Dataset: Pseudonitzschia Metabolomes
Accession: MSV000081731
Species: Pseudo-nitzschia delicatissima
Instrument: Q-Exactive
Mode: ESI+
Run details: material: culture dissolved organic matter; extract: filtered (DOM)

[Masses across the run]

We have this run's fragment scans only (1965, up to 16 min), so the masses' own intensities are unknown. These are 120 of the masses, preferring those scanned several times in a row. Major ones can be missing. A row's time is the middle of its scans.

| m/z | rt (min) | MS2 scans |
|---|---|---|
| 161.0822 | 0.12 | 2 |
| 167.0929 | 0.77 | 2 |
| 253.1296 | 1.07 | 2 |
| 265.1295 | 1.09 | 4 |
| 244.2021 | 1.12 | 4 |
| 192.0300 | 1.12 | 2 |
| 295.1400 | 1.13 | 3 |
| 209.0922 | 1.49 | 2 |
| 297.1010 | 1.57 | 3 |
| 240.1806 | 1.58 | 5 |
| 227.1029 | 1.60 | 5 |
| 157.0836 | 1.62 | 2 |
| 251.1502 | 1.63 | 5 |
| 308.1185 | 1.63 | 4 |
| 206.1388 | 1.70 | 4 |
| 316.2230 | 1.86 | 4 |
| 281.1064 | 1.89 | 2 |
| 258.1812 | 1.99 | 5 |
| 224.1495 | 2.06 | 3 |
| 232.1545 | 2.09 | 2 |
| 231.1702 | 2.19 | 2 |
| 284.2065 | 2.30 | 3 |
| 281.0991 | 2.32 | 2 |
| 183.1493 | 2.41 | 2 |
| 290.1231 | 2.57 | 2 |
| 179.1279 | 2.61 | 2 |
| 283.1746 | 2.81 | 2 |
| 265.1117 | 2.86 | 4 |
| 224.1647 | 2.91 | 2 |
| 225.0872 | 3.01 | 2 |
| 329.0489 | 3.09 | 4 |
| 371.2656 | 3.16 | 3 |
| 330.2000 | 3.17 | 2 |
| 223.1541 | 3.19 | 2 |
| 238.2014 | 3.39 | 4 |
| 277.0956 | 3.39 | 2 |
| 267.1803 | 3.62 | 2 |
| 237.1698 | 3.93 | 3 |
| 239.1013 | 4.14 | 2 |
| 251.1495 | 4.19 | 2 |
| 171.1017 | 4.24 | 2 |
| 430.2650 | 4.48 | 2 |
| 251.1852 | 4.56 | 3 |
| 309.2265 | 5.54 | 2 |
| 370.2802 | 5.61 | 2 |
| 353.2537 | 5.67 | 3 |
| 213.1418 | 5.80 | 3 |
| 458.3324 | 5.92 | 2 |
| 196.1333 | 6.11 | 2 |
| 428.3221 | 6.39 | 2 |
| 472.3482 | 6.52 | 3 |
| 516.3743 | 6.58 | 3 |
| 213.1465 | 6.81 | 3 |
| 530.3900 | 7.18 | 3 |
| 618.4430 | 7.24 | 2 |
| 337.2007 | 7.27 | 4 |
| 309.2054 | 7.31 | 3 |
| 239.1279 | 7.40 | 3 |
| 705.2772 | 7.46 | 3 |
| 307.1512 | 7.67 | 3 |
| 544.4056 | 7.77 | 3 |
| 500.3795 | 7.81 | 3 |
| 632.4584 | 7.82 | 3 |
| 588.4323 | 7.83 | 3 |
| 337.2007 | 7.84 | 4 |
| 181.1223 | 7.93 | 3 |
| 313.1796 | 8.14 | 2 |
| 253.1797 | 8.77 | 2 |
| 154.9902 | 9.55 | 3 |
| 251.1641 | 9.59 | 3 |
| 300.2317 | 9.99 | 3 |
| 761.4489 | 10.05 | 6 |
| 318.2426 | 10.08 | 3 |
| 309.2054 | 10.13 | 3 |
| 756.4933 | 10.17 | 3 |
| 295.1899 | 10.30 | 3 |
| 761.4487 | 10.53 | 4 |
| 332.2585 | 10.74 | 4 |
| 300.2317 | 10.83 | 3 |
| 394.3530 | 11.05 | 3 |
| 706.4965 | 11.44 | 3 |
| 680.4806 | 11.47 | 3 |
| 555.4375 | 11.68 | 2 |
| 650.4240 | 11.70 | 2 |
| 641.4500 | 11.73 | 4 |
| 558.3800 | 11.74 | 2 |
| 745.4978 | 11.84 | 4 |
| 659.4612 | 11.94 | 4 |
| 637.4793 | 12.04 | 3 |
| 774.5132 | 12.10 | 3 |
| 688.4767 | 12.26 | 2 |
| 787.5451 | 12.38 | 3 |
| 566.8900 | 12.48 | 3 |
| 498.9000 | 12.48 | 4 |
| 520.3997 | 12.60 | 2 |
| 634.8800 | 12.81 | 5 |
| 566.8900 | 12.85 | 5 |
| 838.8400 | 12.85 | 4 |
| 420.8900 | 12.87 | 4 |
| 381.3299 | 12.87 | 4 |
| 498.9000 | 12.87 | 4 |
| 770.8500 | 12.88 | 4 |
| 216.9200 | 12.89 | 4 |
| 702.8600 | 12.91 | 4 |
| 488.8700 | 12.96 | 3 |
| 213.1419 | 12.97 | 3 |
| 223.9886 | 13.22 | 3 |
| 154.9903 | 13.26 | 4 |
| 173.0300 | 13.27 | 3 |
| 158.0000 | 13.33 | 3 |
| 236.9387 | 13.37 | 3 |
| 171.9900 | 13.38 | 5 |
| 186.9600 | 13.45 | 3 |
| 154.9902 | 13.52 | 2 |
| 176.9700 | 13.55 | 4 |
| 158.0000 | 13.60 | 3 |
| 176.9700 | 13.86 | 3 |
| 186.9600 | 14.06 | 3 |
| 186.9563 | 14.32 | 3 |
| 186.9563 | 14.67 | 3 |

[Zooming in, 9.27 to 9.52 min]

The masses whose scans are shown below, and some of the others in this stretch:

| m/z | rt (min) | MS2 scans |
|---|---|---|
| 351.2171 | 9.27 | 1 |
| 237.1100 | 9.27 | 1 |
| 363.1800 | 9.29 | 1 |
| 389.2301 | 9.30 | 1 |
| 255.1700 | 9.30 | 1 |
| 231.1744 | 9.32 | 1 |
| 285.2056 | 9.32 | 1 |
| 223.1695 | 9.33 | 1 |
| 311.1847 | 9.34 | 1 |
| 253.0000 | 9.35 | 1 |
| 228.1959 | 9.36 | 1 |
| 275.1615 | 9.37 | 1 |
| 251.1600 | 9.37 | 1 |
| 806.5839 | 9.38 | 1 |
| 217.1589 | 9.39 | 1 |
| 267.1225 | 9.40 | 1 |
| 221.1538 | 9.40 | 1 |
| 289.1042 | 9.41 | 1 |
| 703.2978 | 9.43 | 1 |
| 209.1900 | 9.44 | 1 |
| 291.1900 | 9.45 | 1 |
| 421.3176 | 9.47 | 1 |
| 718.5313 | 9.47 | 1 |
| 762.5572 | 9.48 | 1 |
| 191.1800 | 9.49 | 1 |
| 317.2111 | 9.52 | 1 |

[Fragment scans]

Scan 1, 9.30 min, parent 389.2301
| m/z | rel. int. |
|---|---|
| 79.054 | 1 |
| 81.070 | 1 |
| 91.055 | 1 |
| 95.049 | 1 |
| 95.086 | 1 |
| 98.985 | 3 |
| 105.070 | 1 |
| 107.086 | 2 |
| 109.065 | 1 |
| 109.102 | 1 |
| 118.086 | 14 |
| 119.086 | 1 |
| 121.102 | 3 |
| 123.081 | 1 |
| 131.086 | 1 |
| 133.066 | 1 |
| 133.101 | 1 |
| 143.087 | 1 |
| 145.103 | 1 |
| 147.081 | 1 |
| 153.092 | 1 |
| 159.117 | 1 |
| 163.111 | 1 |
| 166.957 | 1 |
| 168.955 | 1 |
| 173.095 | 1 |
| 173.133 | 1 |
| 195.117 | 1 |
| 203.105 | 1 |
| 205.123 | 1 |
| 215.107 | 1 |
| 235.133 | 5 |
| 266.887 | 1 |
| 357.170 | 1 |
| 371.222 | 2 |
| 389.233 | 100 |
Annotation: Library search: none. No confident formula. Small ions: 173.133 C13H17+, 159.117 C12H15+, 133.101 C10H13+, 131.086 C10H11+, 123.081 C8H11O+, 121.102 C9H13+, 119.086 C9H11+, 118.086 C5H12NO2+, 109.102 C8H13+, 109.065 C7H9O+, 107.086 C8H11+, 105.070 C8H9+, 95.086 C7H11+, 91.055 C7H7+, 81.070 C6H9+, 79.054 C6H7+.

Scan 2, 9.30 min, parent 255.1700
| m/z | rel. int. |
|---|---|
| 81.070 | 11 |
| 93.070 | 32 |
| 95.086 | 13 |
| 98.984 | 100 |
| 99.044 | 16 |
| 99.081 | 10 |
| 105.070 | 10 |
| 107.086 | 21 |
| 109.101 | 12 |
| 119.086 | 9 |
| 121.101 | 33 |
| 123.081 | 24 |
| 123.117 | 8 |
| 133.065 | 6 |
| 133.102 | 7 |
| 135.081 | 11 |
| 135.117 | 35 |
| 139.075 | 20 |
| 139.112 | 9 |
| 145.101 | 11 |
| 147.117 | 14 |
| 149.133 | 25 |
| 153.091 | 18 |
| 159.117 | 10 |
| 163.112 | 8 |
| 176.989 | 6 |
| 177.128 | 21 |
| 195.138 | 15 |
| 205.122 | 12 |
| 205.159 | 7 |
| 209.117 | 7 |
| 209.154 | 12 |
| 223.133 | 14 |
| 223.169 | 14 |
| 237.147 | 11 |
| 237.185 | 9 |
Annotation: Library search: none. No confident formula. Small ions: 163.112 C11H15O+, 153.091 C9H13O2+, 149.133 C11H17+, 147.117 C11H15+, 139.112 C9H15O+, 135.117 C10H15+, 135.081 C9H11O+, 133.102 C10H13+, 123.117 C9H15+, 123.081 C8H11O+, 121.101 C9H13+, 119.086 C9H11+, 109.101 C8H13+, 107.086 C8H11+, 105.070 C8H9+, 99.081 C6H11O+, 99.044 C5H7O2+, 95.086 C7H11+, 93.070 C7H9+, 81.070 C6H9+.

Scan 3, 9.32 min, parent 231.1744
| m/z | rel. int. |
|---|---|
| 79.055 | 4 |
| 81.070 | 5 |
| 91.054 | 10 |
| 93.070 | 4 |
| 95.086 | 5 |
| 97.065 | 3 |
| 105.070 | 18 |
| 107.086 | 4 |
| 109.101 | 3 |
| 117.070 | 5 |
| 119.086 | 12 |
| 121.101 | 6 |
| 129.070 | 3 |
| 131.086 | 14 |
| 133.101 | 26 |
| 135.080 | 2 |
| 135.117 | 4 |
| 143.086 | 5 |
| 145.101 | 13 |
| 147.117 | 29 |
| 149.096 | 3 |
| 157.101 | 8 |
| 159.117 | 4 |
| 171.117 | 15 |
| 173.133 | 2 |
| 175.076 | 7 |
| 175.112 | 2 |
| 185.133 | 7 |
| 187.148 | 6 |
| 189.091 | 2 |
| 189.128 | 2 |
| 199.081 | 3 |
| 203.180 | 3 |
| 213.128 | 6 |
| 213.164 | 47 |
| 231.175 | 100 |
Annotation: The ion is C16H23O+. Confidence 1.00.
Peak formulas, by exact mass: m/z 231.175 C16H23O+ (precursor); m/z 213.164 C16H21+ (H2O lost); m/z 203.180 C15H23+ (CO lost); m/z 189.128 C13H17O+ (C3H6 lost); m/z 187.148 C14H19+ (C2H4O lost); m/z 185.133 C14H17+ (C2H6O lost); m/z 175.112 C12H15O+ (C4H8 lost); m/z 173.133 C13H17+ (C3H6O lost); m/z 171.117 C13H15+ (C3H8O lost); m/z 159.117 C12H15+ (C4H8O lost); m/z 157.101 C12H13+ (C4H10O lost); m/z 149.096 C10H13O+ (C6H10 lost); m/z 147.117 C11H15+ (C5H8O lost); m/z 145.101 C11H13+ (C5H10O lost); m/z 143.086 C11H11+ (C5H12O lost); m/z 135.117 C10H15+ (C6H8O lost); m/z 135.080 C9H11O+ (C7H12 lost); m/z 133.101 C10H13+ (C6H10O lost); m/z 131.086 C10H11+; m/z 129.070 C10H9+; m/z 121.101 C9H13+; m/z 119.086 C9H11+; m/z 117.070 C9H9+; m/z 109.101 C8H13+; m/z 107.086 C8H11+; m/z 105.070 C8H9+; m/z 97.065 C6H9O+; m/z 95.086 C7H11+; m/z 93.070 C7H9+; m/z 91.054 C7H7+; m/z 81.070 C6H9+; m/z 79.055 C6H7+

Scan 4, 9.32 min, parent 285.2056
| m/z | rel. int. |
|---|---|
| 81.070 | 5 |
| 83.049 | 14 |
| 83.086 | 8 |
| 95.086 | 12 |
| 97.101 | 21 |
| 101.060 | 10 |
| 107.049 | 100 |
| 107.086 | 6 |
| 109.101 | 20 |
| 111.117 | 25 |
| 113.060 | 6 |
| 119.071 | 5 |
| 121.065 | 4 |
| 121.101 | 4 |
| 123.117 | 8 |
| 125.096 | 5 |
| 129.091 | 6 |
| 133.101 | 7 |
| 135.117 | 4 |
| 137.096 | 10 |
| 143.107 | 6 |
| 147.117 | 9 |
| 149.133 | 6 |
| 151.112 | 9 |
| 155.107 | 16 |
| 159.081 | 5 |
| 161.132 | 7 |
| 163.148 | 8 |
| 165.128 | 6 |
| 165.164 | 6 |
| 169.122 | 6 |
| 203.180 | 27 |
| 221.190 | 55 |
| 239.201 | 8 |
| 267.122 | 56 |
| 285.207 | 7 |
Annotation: The ion is C16H29O4+. Confidence 0.99.
Peak formulas, by exact mass: m/z 285.207 C16H29O4+ (precursor); m/z 239.201 C15H27O2+ (CH2O2 lost); m/z 221.190 C15H25O+ (CH2O2 + H2O lost); m/z 203.180 C15H23+; m/z 169.122 C10H17O2+; m/z 165.164 C12H21+; m/z 165.128 C11H17O+; m/z 163.148 C12H19+; m/z 155.107 C9H15O2+; m/z 151.112 C10H15O+; m/z 149.133 C11H17+; m/z 147.117 C11H15+; m/z 143.107 C8H15O2+; m/z 137.096 C9H13O+; m/z 133.101 C10H13+; m/z 129.091 C7H13O2+; m/z 125.096 C8H13O+; m/z 123.117 C9H15+; m/z 121.101 C9H13+; m/z 121.065 C8H9O+; m/z 119.071 C5H11O3+; m/z 113.060 C6H9O2+; m/z 111.117 C8H15+; m/z 109.101 C8H13+; m/z 107.086 C8H11+; m/z 107.049 C7H7O+; m/z 101.060 C5H9O2+; m/z 97.101 C7H13+; m/z 95.086 C7H11+; m/z 83.086 C6H11+; m/z 83.049 C5H7O+; m/z 81.070 C6H9+

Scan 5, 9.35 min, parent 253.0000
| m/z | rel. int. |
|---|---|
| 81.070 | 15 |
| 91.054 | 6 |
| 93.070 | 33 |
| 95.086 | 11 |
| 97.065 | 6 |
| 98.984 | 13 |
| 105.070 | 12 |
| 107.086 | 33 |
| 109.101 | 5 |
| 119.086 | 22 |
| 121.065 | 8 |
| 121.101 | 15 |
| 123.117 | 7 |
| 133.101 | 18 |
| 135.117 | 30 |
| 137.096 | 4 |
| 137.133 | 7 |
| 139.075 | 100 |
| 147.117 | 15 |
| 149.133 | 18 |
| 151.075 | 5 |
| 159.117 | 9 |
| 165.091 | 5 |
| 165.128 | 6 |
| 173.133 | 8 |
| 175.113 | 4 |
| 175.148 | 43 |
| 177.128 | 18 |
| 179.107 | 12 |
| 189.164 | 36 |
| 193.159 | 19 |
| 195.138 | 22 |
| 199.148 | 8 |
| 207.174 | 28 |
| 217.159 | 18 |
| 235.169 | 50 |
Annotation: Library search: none. No confident formula. Small ions: 97.065 C6H9O+.

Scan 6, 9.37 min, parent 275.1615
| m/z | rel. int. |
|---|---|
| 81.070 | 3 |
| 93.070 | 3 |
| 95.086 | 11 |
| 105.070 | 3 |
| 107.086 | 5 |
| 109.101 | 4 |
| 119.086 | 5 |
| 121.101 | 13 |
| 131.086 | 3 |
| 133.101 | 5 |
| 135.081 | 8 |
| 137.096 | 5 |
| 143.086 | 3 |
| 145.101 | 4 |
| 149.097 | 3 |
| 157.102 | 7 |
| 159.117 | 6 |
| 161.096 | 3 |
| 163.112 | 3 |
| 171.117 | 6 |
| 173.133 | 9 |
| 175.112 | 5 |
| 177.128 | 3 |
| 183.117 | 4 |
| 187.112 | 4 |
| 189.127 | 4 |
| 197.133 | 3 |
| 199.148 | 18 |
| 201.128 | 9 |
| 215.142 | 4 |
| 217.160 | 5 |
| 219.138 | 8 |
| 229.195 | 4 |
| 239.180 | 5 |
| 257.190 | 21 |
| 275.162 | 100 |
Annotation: Ion formula probably C15H24NaO3+. Confidence 0.62.
Peak formulas, by exact mass: m/z 275.162 C15H24NaO3+ (precursor); m/z 219.138 C14H19O2+; m/z 217.160 C15H21O+; m/z 215.142 C15H19O+; m/z 201.128 C14H17O+; m/z 199.148 C15H19+; m/z 197.133 C15H17+; m/z 189.127 C13H17O+; m/z 187.112 C13H15O+; m/z 183.117 C14H15+; m/z 177.128 C12H17O+ (C3H7NaO2 lost); m/z 175.112 C12H15O+; m/z 173.133 C13H17+; m/z 171.117 C13H15+; m/z 163.112 C11H15O+; m/z 161.096 C11H13O+; m/z 159.117 C12H15+; m/z 157.102 C12H13+; m/z 149.097 C10H13O+; m/z 145.101 C11H13+; m/z 143.086 C11H11+; m/z 137.096 C9H13O+; m/z 135.081 C9H11O+; m/z 133.101 C10H13+; m/z 131.086 C10H11+; m/z 121.101 C9H13+; m/z 119.086 C9H11+; m/z 109.101 C8H13+; m/z 107.086 C8H11+; m/z 105.070 C8H9+; m/z 95.086 C7H11+; m/z 93.070 C7H9+; m/z 81.070 C6H9+

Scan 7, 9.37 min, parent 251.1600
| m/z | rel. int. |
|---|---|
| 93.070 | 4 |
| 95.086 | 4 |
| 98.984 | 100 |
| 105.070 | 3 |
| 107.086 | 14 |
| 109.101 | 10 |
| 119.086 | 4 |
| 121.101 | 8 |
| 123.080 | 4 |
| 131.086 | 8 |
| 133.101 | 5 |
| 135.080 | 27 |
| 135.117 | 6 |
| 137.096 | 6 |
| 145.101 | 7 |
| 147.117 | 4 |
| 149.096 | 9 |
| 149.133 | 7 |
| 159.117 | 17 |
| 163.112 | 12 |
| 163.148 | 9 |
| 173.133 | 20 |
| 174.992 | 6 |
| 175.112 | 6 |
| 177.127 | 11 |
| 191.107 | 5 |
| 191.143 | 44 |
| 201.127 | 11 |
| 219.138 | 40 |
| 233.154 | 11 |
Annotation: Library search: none. No confident formula. Small ions: 109.101 C8H13+.

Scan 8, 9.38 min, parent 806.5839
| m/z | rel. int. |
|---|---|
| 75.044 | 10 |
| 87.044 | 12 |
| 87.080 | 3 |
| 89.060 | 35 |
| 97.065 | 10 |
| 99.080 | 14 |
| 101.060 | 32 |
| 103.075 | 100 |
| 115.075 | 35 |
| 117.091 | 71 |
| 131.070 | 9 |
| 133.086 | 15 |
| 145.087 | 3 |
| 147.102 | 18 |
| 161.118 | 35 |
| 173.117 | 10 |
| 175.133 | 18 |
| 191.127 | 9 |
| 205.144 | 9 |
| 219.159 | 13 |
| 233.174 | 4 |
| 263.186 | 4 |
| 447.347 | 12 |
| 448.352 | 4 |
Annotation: Ion formula probably C39H84NO15+. Confidence 0.65.
Peak formulas, by exact mass: m/z 233.174 C12H25O4+; m/z 219.159 C11H23O4+; m/z 205.144 C10H21O4+; m/z 191.127 C9H19O4+; m/z 175.133 C9H19O3+; m/z 173.117 C9H17O3+; m/z 161.118 C8H17O3+; m/z 147.102 C7H15O3+; m/z 133.086 C6H13O3+; m/z 131.070 C6H11O3+; m/z 117.091 C6H13O2+; m/z 115.075 C6H11O2+; m/z 103.075 C5H11O2+; m/z 101.060 C5H9O2+; m/z 99.080 C6H11O+; m/z 97.065 C6H9O+; m/z 89.060 C4H9O2+; m/z 87.044 C4H7O2+; m/z 75.044 C3H7O2+

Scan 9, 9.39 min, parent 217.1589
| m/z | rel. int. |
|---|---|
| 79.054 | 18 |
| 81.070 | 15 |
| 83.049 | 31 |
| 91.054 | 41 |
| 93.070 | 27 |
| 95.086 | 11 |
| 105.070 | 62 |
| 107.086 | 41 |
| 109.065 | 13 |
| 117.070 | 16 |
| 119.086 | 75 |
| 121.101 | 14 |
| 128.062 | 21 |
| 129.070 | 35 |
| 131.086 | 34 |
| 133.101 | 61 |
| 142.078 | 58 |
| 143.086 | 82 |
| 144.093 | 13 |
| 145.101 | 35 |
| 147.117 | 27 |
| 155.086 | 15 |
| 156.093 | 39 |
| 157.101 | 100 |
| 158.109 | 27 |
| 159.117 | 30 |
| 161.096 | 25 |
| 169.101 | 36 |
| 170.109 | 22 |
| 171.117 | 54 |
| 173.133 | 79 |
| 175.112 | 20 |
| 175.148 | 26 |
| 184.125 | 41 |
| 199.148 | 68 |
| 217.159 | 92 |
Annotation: The ion is C15H21O+. Confidence 1.00.
Peak formulas, by exact mass: m/z 217.159 C15H21O+ (precursor); m/z 199.148 C15H19+ (H2O lost); m/z 184.125 C14H16+•; m/z 175.148 C13H19+ (C2H2O lost); m/z 175.112 C12H15O+ (C3H6 lost); m/z 173.133 C13H17+ (C2H4O lost); m/z 171.117 C13H15+ (C2H6O lost); m/z 170.109 C13H14+•; m/z 169.101 C13H13+; m/z 161.096 C11H13O+ (C4H8 lost); m/z 159.117 C12H15+ (C3H6O lost); m/z 158.109 C12H14+•; m/z 157.101 C12H13+ (C3H8O lost); m/z 156.093 C12H12+•; m/z 155.086 C12H11+; m/z 147.117 C11H15+ (C4H6O lost); m/z 145.101 C11H13+ (C4H8O lost); m/z 144.093 C11H12+•; m/z 143.086 C11H11+ (C4H10O lost); m/z 142.078 C11H10+•; m/z 133.101 C10H13+ (C5H8O lost); m/z 131.086 C10H11+ (C5H10O lost); m/z 129.070 C10H9+ (C5H12O lost); m/z 128.062 C10H8+•; m/z 121.101 C9H13+ (C6H8O lost); m/z 119.086 C9H11+ (C6H10O lost); m/z 117.070 C9H9+; m/z 109.065 C7H9O+; m/z 107.086 C8H11+; m/z 105.070 C8H9+; m/z 95.086 C7H11+; m/z 93.070 C7H9+; m/z 91.054 C7H7+; m/z 83.049 C5H7O+; m/z 81.070 C6H9+; m/z 79.054 C6H7+

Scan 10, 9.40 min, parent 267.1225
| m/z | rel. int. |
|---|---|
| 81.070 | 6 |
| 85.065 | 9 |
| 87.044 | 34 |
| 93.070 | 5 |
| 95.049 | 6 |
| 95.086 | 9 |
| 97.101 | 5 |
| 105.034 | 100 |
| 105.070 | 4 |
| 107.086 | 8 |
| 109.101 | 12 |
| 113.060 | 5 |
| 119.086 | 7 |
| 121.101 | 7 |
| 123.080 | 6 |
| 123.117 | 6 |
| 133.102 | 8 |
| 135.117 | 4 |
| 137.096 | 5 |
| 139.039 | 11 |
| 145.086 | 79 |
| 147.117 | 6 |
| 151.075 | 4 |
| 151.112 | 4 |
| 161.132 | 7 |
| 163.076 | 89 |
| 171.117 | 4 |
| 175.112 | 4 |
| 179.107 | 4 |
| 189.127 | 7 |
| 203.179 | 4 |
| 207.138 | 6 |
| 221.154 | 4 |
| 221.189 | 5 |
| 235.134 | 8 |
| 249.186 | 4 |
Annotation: Likely formula C14H18O5 ([M+H]+, ion C14H19O5+). Confidence 0.92. Class: Benzene and substituted derivatives.
Peak formulas, by exact mass: m/z 189.127 C13H17O+ (CH2O4 lost); m/z 179.107 C11H15O2+ (C3H4O3 lost); m/z 163.076 C10H11O2+; m/z 161.132 C12H17+; m/z 147.117 C11H15+; m/z 145.086 C7H13O3+; m/z 139.039 C7H7O3+; m/z 137.096 C9H13O+; m/z 133.102 C10H13+; m/z 123.117 C9H15+; m/z 123.080 C8H11O+; m/z 121.101 C9H13+; m/z 119.086 C9H11+; m/z 113.060 C6H9O2+; m/z 109.101 C8H13+; m/z 107.086 C8H11+; m/z 105.070 C8H9+; m/z 105.034 C7H5O+; m/z 97.101 C7H13+; m/z 95.086 C7H11+; m/z 95.049 C6H7O+; m/z 93.070 C7H9+; m/z 87.044 C4H7O2+; m/z 85.065 C5H9O+; m/z 81.070 C6H9+

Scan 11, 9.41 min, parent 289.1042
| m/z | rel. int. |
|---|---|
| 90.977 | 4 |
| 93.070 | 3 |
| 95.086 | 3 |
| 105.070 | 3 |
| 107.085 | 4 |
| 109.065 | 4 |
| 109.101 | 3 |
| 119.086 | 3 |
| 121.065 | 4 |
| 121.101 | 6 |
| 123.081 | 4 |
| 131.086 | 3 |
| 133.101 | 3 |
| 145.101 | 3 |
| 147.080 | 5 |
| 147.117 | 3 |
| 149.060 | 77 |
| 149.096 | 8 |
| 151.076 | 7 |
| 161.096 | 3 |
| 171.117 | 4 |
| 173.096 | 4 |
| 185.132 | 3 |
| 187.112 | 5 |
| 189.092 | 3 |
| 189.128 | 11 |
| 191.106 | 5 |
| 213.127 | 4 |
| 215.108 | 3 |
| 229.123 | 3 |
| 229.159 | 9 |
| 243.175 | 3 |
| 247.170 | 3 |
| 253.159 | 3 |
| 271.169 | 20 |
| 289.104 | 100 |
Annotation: Elutes with scan 10, and together they fit one molecule, C14H18O5, as [M+H]+ there and [M+Na]+ here. So this ion is probably C14H18NaO5+.
Peak formulas, by exact mass: m/z 289.104 C14H18NaO5+ (precursor); m/z 191.106 C12H15O2+ (C2H3NaO3 lost); m/z 189.092 C12H13O2+; m/z 187.112 C13H15O+; m/z 173.096 C12H13O+; m/z 171.117 C13H15+; m/z 151.076 C9H11O2+; m/z 149.096 C10H13O+; m/z 149.060 C9H9O2+; m/z 147.080 C10H11O+; m/z 145.101 C11H13+; m/z 133.101 C10H13+; m/z 123.081 C8H11O+; m/z 121.101 C9H13+; m/z 121.065 C8H9O+; m/z 109.065 C7H9O+; m/z 107.085 C8H11+; m/z 105.070 C8H9+; m/z 93.070 C7H9+

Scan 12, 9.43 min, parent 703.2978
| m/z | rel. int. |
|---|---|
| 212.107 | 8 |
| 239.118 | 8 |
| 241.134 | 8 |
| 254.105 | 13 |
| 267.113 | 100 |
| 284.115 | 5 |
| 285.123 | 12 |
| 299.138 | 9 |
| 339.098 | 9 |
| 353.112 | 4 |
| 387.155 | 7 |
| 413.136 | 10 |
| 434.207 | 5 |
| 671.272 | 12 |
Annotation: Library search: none. Candidate ion formulas, none certain: C37H43N4O10+, score 0.10. Losses from the precursor: CH4O to 671.272.

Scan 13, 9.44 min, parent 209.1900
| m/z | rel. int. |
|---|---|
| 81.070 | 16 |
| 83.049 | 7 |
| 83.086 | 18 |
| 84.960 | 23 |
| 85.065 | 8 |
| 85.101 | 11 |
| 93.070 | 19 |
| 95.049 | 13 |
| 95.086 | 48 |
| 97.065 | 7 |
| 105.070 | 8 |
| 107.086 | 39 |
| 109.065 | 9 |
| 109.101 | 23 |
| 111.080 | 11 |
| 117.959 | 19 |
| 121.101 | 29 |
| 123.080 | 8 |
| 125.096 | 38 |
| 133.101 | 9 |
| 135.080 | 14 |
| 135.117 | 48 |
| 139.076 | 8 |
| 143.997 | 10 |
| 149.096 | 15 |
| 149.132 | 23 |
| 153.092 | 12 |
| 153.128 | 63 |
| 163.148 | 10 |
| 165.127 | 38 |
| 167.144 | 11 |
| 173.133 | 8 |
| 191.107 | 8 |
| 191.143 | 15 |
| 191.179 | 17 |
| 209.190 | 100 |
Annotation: The ion is C14H25O+. Confidence 1.00.
Peak formulas, by exact mass: m/z 209.190 C14H25O+ (precursor); m/z 191.179 C14H23+ (H2O lost); m/z 167.144 C11H19O+ (C3H6 lost); m/z 165.127 C11H17O+ (C3H8 lost); m/z 163.148 C12H19+ (C2H6O lost); m/z 153.128 C10H17O+ (C4H8 lost); m/z 149.132 C11H17+ (C3H8O lost); m/z 135.117 C10H15+ (C4H10O lost); m/z 125.096 C8H13O+ (C6H12 lost); m/z 123.080 C8H11O+ (C6H14 lost); m/z 121.101 C9H13+ (C5H12O lost); m/z 111.080 C7H11O+ (C7H14 lost); m/z 109.101 C8H13+; m/z 109.065 C7H9O+; m/z 107.086 C8H11+; m/z 105.070 C8H9+; m/z 97.065 C6H9O+; m/z 95.086 C7H11+; m/z 95.049 C6H7O+; m/z 93.070 C7H9+; m/z 85.101 C6H13+; m/z 85.065 C5H9O+; m/z 83.086 C6H11+; m/z 83.049 C5H7O+; m/z 81.070 C6H9+

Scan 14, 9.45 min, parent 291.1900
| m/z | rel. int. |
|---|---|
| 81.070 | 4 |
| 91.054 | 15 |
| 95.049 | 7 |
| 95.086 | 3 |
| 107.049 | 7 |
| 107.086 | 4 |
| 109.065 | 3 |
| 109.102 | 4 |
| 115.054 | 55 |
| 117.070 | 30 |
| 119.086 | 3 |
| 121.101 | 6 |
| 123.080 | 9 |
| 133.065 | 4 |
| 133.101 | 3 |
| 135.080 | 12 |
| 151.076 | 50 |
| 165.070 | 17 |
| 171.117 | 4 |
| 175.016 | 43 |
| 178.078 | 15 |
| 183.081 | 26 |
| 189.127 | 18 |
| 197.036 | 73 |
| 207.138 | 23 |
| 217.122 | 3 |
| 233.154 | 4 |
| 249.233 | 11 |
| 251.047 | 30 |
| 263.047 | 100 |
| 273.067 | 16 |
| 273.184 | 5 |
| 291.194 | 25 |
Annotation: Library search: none. No confident formula. Small ions: 121.101 C9H13+, 117.070 C9H9+, 115.054 C9H7+, 91.054 C7H7+.

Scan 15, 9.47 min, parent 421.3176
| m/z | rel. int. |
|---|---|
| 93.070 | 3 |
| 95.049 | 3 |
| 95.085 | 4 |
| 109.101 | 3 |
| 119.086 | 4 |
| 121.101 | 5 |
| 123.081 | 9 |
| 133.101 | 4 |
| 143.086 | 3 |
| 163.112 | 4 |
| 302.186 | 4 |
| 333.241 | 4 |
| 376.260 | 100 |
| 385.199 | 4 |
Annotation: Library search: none. Candidate ion formulas, none certain: C23H41N4O3+, score 0.55. Top candidate: [M+H]+ of C23H40N4O3. Under C23H41N4O3+: peaks explained: 376.260 C21H34N3O3+, 163.112 C11H15O+, 123.081 C8H11O+, 121.101 C9H13+. Losses from the precursor: C2H7N to 376.260.

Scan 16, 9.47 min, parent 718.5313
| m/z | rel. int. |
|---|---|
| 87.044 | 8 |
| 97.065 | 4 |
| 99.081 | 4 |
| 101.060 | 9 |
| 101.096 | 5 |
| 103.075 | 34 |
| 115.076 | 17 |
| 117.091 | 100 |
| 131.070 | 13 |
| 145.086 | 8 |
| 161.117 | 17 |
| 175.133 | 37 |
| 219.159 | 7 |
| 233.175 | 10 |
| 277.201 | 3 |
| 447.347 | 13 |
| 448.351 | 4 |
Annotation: Likely formula C35H72O13 ([M+NH4]+, ion C35H76NO13+). Confidence 0.90.
Possible structures for C35H72O13 [M+NH4]+ (probability): CC(O)COC(C)COC(C)COC(C)COC(C)COC(C)COC(C)COC(C)COC(C)COC(C)COC(C)COCCO (in silico) (0.13); CC(CO)OCC(C)OCC(C)OCC(C)OCC(C)OCC(C)OCC(C)OCC(C)OCC(C)OCC(C)OCC(C)OCCO (in silico) (0.05); something else (0.82)
Peak formulas, by exact mass: m/z 233.175 C12H25O4+; m/z 219.159 C11H23O4+; m/z 175.133 C9H19O3+; m/z 161.117 C8H17O3+; m/z 145.086 C7H13O3+; m/z 131.070 C6H11O3+; m/z 117.091 C6H13O2+; m/z 115.076 C6H11O2+; m/z 103.075 C5H11O2+; m/z 101.096 C6H13O+; m/z 101.060 C5H9O2+; m/z 99.081 C6H11O+; m/z 87.044 C4H7O2+

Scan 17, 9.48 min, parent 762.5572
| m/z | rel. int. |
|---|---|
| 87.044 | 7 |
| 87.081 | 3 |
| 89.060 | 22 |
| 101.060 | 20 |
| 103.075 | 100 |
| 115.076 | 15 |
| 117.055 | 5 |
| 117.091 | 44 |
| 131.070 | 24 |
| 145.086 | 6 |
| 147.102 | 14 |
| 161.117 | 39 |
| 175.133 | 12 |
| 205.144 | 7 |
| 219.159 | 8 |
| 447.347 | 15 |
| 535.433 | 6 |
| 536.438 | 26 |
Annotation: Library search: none. No confident formula. Small ions: 161.117 C8H17O3+, 147.102 C7H15O3+, 145.086 C7H13O3+, 131.070 C6H11O3+, 117.091 C6H13O2+, 117.055 C5H9O3+, 115.076 C6H11O2+, 103.075 C5H11O2+, 101.060 C5H9O2+, 89.060 C4H9O2+, 87.044 C4H7O2+.

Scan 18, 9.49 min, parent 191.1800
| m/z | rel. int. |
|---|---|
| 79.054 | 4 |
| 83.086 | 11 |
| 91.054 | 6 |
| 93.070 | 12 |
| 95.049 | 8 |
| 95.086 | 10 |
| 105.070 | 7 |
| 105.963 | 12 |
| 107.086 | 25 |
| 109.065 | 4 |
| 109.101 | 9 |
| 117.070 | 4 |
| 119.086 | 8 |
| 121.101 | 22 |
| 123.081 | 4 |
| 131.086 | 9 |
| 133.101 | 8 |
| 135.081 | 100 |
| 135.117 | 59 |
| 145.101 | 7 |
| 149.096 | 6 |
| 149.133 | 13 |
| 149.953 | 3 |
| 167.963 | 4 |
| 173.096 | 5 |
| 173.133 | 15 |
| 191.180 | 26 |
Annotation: The ion is C14H23+. Confidence 0.98.
Peak formulas, by exact mass: m/z 191.180 C14H23+ (precursor); m/z 149.133 C11H17+ (C3H6 lost); m/z 135.117 C10H15+ (C4H8 lost); m/z 133.101 C10H13+ (C4H10 lost); m/z 121.101 C9H13+ (C5H10 lost); m/z 119.086 C9H11+ (C5H12 lost); m/z 109.101 C8H13+ (C6H10 lost); m/z 107.086 C8H11+ (C6H12 lost); m/z 105.070 C8H9+ (C6H14 lost); m/z 95.086 C7H11+ (C7H12 lost); m/z 93.070 C7H9+ (C7H14 lost); m/z 91.054 C7H7+; m/z 83.086 C6H11+; m/z 79.054 C6H7+

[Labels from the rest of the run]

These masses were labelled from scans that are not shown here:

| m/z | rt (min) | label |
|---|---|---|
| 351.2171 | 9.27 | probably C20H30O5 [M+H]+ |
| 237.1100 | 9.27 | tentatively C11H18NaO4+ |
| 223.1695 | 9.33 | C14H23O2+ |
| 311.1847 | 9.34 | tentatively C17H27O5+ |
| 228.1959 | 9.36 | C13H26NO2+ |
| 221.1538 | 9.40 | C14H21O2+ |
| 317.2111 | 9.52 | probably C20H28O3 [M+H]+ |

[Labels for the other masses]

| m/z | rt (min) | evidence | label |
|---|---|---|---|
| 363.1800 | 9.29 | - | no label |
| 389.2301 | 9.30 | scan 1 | no label |
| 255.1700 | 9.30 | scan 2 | no label |
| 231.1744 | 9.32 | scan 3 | C16H23O+ |
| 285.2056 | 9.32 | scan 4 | C16H29O4+ |
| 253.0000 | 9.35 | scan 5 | no label |
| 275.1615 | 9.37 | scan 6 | tentatively C15H24NaO3+ |
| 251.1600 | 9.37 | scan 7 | no label |
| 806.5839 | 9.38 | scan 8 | tentatively C39H84NO15+ |
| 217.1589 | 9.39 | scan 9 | C15H21O+ |
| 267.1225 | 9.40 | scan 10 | probably C14H18O5 [M+H]+ |
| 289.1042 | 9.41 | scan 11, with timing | probably [M+Na]+ of the molecule that gives 267.1225 (C14H18O5) |
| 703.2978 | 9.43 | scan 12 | no label |
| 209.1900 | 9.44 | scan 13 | C14H25O+ |
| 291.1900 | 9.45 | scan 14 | no label |
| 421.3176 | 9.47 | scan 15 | no label |
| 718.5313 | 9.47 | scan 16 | probably C35H72O13 [M+NH4]+ |
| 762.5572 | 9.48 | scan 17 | no label |
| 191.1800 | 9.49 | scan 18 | C14H23+ |

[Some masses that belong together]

- At 9.40 min, 2 masses probably come from one molecule, C14H18O5: 267.1225 [M+H]+ and 289.1042 [M+Na]+.